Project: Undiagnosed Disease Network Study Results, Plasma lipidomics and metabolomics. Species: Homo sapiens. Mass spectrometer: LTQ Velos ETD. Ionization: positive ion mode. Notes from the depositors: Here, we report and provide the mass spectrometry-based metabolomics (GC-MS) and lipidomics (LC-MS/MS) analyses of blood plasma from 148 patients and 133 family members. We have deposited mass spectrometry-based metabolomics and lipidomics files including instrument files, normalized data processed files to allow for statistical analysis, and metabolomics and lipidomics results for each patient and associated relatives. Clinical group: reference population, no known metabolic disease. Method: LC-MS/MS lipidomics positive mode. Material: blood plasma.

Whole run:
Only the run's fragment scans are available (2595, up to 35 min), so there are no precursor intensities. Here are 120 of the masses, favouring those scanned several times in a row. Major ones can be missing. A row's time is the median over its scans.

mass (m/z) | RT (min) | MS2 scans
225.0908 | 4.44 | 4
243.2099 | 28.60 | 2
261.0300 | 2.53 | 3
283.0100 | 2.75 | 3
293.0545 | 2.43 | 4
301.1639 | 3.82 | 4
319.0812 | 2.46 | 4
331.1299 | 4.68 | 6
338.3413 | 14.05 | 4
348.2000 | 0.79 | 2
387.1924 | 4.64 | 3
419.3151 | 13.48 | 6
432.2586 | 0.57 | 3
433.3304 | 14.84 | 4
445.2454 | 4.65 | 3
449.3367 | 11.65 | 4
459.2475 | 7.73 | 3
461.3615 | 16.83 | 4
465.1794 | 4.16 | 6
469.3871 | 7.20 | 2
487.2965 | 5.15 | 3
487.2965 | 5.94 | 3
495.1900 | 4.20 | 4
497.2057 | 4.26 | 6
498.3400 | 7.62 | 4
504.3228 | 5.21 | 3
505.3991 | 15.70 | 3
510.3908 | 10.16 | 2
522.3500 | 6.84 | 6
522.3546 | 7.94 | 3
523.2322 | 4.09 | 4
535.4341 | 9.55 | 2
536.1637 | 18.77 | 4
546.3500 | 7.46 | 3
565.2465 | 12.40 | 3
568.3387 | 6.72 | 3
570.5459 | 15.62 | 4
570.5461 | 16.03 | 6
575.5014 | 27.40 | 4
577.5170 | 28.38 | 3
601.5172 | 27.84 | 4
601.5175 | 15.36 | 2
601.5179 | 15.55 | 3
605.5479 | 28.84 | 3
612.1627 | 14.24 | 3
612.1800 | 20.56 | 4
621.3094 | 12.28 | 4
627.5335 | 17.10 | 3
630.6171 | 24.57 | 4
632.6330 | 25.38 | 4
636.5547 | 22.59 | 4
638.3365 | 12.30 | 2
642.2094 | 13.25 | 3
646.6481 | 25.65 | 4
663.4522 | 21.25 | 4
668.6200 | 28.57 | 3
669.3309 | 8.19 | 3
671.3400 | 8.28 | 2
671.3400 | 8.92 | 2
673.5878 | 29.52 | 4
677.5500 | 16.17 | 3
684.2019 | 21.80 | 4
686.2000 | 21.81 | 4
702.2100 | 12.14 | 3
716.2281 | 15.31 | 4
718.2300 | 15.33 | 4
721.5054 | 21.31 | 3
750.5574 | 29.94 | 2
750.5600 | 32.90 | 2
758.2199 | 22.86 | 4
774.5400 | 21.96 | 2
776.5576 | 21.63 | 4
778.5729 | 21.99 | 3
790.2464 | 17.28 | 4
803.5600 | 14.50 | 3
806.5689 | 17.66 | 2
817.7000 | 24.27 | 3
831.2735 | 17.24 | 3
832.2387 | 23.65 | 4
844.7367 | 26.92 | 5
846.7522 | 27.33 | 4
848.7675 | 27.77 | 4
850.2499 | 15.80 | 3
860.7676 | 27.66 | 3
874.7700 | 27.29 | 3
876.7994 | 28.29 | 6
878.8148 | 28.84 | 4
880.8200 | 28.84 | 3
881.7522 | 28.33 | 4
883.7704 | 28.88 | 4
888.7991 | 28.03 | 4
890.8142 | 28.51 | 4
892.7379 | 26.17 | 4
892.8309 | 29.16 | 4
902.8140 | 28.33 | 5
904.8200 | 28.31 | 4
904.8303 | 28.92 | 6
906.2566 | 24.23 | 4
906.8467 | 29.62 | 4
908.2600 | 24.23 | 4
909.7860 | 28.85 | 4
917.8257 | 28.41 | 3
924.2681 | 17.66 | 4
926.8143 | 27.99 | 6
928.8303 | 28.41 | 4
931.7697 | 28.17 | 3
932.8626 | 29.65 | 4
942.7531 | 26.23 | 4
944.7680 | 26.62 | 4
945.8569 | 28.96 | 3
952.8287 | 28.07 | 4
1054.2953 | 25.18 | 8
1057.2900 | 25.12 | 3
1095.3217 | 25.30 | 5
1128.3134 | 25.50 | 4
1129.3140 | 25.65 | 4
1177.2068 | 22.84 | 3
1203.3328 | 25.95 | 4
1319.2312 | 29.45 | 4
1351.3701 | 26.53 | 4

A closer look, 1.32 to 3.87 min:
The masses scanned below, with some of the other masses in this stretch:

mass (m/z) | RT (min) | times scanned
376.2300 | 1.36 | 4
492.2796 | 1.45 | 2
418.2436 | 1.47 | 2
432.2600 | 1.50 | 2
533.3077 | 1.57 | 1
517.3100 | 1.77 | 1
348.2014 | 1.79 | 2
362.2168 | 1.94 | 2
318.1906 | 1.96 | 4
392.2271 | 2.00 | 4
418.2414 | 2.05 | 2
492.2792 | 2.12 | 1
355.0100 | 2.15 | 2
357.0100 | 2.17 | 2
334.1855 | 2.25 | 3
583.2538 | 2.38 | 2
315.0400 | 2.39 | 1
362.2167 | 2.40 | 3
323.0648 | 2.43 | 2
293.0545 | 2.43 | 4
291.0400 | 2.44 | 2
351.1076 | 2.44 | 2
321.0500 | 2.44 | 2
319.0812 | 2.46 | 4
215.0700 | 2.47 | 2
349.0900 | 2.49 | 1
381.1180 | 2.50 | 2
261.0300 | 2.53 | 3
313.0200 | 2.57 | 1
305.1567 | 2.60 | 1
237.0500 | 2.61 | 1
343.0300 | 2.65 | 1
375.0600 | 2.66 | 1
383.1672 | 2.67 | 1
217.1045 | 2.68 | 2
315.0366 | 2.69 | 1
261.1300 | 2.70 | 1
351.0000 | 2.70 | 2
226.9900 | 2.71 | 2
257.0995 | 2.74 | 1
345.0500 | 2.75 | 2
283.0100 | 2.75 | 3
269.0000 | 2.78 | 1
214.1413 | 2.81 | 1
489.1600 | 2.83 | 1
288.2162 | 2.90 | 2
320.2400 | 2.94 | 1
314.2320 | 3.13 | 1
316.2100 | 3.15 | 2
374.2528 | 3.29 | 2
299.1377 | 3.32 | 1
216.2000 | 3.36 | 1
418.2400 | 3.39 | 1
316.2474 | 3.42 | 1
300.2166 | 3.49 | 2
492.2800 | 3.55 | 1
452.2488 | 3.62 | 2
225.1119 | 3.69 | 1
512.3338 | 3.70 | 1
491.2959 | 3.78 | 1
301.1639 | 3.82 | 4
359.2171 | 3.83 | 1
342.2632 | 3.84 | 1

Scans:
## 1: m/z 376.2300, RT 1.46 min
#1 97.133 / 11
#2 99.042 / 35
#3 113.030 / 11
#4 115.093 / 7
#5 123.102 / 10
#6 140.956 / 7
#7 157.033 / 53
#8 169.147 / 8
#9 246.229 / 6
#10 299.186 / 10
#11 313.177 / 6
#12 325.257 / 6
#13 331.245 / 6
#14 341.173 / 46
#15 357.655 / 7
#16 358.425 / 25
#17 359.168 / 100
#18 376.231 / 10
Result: No formula scored well. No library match.

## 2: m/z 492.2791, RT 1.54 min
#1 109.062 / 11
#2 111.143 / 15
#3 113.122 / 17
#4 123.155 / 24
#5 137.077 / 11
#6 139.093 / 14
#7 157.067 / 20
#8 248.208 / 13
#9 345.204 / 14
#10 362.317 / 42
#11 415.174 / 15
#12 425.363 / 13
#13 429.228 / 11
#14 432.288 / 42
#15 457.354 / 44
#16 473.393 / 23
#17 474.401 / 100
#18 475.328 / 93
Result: Composition C23H42NO10+; not identified further. A better scan would help confirm this. Some main peaks are unassigned, so the spectrum may be mixed.

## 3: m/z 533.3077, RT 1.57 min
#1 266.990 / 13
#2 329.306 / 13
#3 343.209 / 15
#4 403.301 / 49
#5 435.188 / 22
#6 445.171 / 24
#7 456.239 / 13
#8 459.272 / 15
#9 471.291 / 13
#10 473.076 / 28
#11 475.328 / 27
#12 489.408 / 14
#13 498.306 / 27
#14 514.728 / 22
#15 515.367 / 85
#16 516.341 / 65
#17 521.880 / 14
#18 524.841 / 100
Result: Best ion formula, uncertain: C30H45O8+. A better scan would help confirm this. Some main peaks are unassigned, so the spectrum may be mixed.

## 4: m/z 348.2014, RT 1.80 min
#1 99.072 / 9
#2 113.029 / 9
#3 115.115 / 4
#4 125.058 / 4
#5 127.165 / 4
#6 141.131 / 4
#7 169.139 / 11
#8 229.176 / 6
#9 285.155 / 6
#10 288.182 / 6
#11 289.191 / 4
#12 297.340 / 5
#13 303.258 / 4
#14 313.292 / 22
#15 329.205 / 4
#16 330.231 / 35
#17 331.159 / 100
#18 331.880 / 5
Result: Best ion formula, uncertain: C16H30NO7+. A better scan would help confirm this. Some main peaks are unassigned, so the spectrum may be mixed.

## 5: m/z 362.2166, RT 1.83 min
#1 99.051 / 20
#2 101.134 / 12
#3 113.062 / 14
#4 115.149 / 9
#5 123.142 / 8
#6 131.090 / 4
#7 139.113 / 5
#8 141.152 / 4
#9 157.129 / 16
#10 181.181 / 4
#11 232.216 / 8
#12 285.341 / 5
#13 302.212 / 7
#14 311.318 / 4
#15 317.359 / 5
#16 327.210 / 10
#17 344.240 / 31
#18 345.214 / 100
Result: Composition C17H32NO7+; not identified further. A better scan would help confirm this. Confidence 0.95.

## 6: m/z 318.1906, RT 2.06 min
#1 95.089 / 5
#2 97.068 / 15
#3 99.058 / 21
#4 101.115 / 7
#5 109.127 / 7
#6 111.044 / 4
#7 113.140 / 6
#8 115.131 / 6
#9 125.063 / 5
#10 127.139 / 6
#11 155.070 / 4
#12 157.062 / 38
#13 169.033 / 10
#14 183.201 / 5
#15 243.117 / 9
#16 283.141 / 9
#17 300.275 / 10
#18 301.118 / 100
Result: Composition C15H28NO6+; not identified further. A better scan would help confirm this. Some main peaks are unassigned, so the spectrum may be mixed.

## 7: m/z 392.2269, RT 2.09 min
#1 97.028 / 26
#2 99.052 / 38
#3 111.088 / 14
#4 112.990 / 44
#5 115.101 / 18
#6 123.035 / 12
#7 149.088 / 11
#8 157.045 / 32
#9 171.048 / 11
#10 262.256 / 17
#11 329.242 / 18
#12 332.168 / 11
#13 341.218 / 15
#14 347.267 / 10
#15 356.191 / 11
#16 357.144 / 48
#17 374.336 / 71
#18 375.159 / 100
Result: Best ion formula, uncertain: C18H34NO8+. A better scan would help confirm this. Some main peaks are unassigned, so the spectrum may be mixed.

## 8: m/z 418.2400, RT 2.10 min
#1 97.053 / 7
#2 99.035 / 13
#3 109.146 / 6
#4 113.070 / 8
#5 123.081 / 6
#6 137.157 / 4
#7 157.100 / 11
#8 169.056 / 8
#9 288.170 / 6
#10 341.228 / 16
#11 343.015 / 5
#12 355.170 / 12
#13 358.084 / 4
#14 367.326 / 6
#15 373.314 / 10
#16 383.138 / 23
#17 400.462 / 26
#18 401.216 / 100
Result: Fragments with one fitting formula: 157.100 C12H13+, 123.081 C8H11O+, 113.070 C5H9N2O+. No formula scored well. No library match.

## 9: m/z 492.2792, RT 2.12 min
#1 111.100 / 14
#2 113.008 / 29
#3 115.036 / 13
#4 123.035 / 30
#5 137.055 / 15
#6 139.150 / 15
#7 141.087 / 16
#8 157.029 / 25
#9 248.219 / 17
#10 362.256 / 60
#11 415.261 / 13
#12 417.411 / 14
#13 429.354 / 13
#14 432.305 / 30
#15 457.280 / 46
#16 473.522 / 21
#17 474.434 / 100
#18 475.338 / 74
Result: Composition C23H42NO10+; not identified further. A better scan would help confirm this. Some main peaks are unassigned, so the spectrum may be mixed.

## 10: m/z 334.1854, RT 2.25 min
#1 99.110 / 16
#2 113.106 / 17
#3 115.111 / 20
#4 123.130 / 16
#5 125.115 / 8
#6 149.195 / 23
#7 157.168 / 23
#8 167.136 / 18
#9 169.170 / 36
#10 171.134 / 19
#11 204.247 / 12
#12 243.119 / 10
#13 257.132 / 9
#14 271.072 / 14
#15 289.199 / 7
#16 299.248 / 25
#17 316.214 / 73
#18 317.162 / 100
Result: Composition C15H28NO7+; not identified further. A better scan would help confirm this. Some main peaks are unassigned, so the spectrum may be mixed.

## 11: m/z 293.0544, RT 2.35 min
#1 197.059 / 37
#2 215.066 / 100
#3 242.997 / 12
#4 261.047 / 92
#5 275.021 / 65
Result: Likely inorganic or metal-containing ion. A better scan would help confirm this. Confidence 0.78.

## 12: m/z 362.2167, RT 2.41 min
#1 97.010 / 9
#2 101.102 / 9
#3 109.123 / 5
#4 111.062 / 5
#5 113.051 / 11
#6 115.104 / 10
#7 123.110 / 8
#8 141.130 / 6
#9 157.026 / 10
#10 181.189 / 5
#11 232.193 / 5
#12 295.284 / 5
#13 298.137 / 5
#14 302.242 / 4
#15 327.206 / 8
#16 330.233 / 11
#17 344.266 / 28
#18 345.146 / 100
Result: Composition C17H32NO7+; not identified further. A better scan would help confirm this. Some main peaks are unassigned, so the spectrum may be mixed.

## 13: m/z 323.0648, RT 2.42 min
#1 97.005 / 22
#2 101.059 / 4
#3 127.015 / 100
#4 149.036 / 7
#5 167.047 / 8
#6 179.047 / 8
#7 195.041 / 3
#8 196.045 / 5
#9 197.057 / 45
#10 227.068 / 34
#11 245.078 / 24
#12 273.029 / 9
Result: Best ion formula, uncertain: C8H21O9P2+. Confidence 0.63.
Annotated peaks:
273.029: C7H15O7P2+
227.068: C7H16O6P+
197.057: C6H14O5P+
179.047: C6H12O4P+
167.047: C5H12O4P+
149.036: C5H10O3P+
127.015: C2H8O4P+
101.059: C5H9O2+
97.005: CH6O3P+

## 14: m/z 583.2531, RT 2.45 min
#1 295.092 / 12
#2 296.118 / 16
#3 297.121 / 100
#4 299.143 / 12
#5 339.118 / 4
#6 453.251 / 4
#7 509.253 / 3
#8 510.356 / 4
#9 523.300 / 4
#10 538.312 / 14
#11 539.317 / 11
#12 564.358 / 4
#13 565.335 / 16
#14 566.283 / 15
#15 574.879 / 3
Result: Best ion formula, uncertain: C33H35N4O6+. Confidence 0.66.
Annotated peaks:
453.251: C30H33N2O2+
299.143: C22H19O+
297.121: C14H19NO6+•
296.118: C20H14N3+
295.092: C13H15N2O6+

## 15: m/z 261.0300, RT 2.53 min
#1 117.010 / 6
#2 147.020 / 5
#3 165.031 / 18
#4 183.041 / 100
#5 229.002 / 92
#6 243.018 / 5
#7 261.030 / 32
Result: Likely metal adduct ion. Confidence 0.72.

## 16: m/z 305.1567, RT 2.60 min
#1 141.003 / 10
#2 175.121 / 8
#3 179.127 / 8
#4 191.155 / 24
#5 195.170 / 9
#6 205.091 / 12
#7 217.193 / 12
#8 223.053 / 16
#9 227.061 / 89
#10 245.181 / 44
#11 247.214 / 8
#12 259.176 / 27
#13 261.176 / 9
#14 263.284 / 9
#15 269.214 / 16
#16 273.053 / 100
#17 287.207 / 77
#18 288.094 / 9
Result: Composition C12H26NaO7+; not identified further. Another ion of the same compound would help confirm this.

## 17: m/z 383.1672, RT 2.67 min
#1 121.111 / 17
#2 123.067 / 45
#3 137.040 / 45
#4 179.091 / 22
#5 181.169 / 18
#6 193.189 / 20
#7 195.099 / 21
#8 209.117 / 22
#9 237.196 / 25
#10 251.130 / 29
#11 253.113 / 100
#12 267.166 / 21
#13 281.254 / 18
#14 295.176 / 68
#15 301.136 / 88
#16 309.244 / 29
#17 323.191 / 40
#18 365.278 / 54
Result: Best ion formula, uncertain: C17H28NaO8+. A better scan would help confirm this.

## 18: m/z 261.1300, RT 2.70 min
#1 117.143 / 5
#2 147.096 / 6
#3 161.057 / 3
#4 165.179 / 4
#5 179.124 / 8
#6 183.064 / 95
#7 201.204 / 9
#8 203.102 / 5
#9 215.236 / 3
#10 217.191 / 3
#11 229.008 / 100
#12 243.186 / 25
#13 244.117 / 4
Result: Composition C10H22NaO6+; not identified further. Another ion of the same compound would help confirm this.

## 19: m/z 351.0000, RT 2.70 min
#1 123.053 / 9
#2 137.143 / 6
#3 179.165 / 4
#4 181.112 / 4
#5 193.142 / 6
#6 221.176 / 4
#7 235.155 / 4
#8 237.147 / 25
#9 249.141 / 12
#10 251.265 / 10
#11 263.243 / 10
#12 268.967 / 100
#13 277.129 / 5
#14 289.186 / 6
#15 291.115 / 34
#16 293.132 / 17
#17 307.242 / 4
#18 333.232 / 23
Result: Reads as salt cluster ion (C8H12O8Na5+). A better scan would help confirm this. Confidence 0.86.

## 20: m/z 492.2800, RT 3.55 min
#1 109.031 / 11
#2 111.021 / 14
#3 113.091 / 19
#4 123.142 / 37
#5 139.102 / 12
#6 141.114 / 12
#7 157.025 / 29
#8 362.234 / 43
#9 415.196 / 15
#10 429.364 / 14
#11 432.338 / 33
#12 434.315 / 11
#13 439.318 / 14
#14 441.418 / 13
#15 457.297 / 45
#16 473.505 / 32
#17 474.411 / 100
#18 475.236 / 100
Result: Best ion formula, uncertain: C23H42NO10+. A better scan would help confirm this.

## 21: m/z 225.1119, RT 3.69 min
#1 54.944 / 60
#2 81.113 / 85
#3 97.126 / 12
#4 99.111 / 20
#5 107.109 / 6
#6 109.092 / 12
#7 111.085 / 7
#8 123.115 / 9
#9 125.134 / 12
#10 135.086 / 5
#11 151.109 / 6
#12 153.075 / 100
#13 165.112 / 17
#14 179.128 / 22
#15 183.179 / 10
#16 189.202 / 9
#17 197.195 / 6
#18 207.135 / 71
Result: Composition C12H17O4+; not identified further. A better scan would help confirm this. Some main peaks are unassigned, so the spectrum may be mixed.

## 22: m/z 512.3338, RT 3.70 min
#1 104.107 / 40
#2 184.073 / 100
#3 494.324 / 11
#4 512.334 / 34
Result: Tentatively the lipid LPC 16:0;O (C24H50NO8P, [M+H]+). Confidence 0.99.
Annotated peaks:
512.334: C24H51NO8P+ precursor
494.324: C24H49NO7P+
184.073: C5H15NO4P+
104.107: C5H14NO+

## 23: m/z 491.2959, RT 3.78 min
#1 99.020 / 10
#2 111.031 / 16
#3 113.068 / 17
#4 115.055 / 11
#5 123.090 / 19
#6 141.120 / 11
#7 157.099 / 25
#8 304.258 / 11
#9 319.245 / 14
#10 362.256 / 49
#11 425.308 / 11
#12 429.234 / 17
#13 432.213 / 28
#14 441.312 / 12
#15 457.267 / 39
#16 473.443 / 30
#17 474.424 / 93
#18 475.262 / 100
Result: No formula scored well. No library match.

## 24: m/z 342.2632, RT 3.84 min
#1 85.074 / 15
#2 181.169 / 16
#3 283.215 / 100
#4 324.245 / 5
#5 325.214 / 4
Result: Best ion formula, uncertain: C19H36NO4+. A better scan would help confirm this. Confidence 0.80.

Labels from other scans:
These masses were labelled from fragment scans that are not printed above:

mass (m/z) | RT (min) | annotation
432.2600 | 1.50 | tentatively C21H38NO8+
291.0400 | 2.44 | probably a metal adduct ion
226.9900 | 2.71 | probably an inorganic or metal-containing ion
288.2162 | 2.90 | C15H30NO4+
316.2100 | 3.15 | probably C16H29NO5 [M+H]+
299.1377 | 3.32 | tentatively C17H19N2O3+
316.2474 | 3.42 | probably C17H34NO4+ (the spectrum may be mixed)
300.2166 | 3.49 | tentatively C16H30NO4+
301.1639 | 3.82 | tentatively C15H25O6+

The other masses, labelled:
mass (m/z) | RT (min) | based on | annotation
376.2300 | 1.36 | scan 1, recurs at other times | unknown (perhaps background, or a peak's tail)
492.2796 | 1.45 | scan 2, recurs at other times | probably C23H42NO10+ (the spectrum may be mixed) (perhaps background, or a peak's tail)
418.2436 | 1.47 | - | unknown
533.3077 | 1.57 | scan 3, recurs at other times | tentatively C30H45O8+ (the spectrum may be mixed) (perhaps background, or a peak's tail)
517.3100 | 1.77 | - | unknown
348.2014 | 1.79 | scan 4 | tentatively C16H30NO7+ (the spectrum may be mixed)
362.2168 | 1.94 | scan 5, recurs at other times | probably C17H32NO7+ (perhaps background, or a peak's tail)
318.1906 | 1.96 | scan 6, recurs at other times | probably C15H28NO6+ (the spectrum may be mixed) (perhaps background, or a peak's tail)
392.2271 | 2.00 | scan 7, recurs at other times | tentatively C18H34NO8+ (the spectrum may be mixed) (perhaps background, or a peak's tail)
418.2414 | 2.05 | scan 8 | unknown
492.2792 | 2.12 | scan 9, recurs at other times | probably C23H42NO10+ (the spectrum may be mixed) (perhaps background, or a peak's tail)
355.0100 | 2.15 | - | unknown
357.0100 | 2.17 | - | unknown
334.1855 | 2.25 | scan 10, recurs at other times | probably C15H28NO7+ (the spectrum may be mixed) (perhaps background, or a peak's tail)
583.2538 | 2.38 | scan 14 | tentatively C33H35N4O6+
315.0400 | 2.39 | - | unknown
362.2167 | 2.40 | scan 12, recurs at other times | probably C17H32NO7+ (the spectrum may be mixed) (perhaps background, or a peak's tail)
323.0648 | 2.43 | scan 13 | tentatively C8H21O9P2+
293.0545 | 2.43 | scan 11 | probably an inorganic or metal-containing ion
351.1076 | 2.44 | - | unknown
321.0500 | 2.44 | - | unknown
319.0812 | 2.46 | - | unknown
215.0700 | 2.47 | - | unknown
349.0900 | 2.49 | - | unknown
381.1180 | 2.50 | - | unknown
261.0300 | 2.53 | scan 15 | probably a metal adduct ion
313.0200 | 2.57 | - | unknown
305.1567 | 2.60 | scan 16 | probably C12H26NaO7+
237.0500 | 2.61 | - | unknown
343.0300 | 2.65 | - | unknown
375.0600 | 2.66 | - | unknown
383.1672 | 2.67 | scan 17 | tentatively C17H28NaO8+
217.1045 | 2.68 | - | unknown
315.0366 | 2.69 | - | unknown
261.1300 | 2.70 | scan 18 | probably C10H22NaO6+
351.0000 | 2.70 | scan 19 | probably a salt cluster ion
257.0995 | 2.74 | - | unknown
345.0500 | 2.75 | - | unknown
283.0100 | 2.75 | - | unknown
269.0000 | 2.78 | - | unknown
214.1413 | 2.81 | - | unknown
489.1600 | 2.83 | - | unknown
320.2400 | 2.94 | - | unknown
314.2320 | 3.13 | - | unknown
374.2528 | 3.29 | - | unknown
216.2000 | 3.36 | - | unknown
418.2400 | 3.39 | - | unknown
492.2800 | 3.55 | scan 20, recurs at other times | tentatively C23H42NO10+ (perhaps background, or a peak's tail)
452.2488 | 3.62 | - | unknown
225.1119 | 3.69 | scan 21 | probably C12H17O4+ (the spectrum may be mixed)
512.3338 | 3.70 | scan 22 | tentatively LPC 16:0;O, C24H50NO8P [M+H]+
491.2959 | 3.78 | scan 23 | unknown
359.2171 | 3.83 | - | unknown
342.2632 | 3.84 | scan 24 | tentatively C19H36NO4+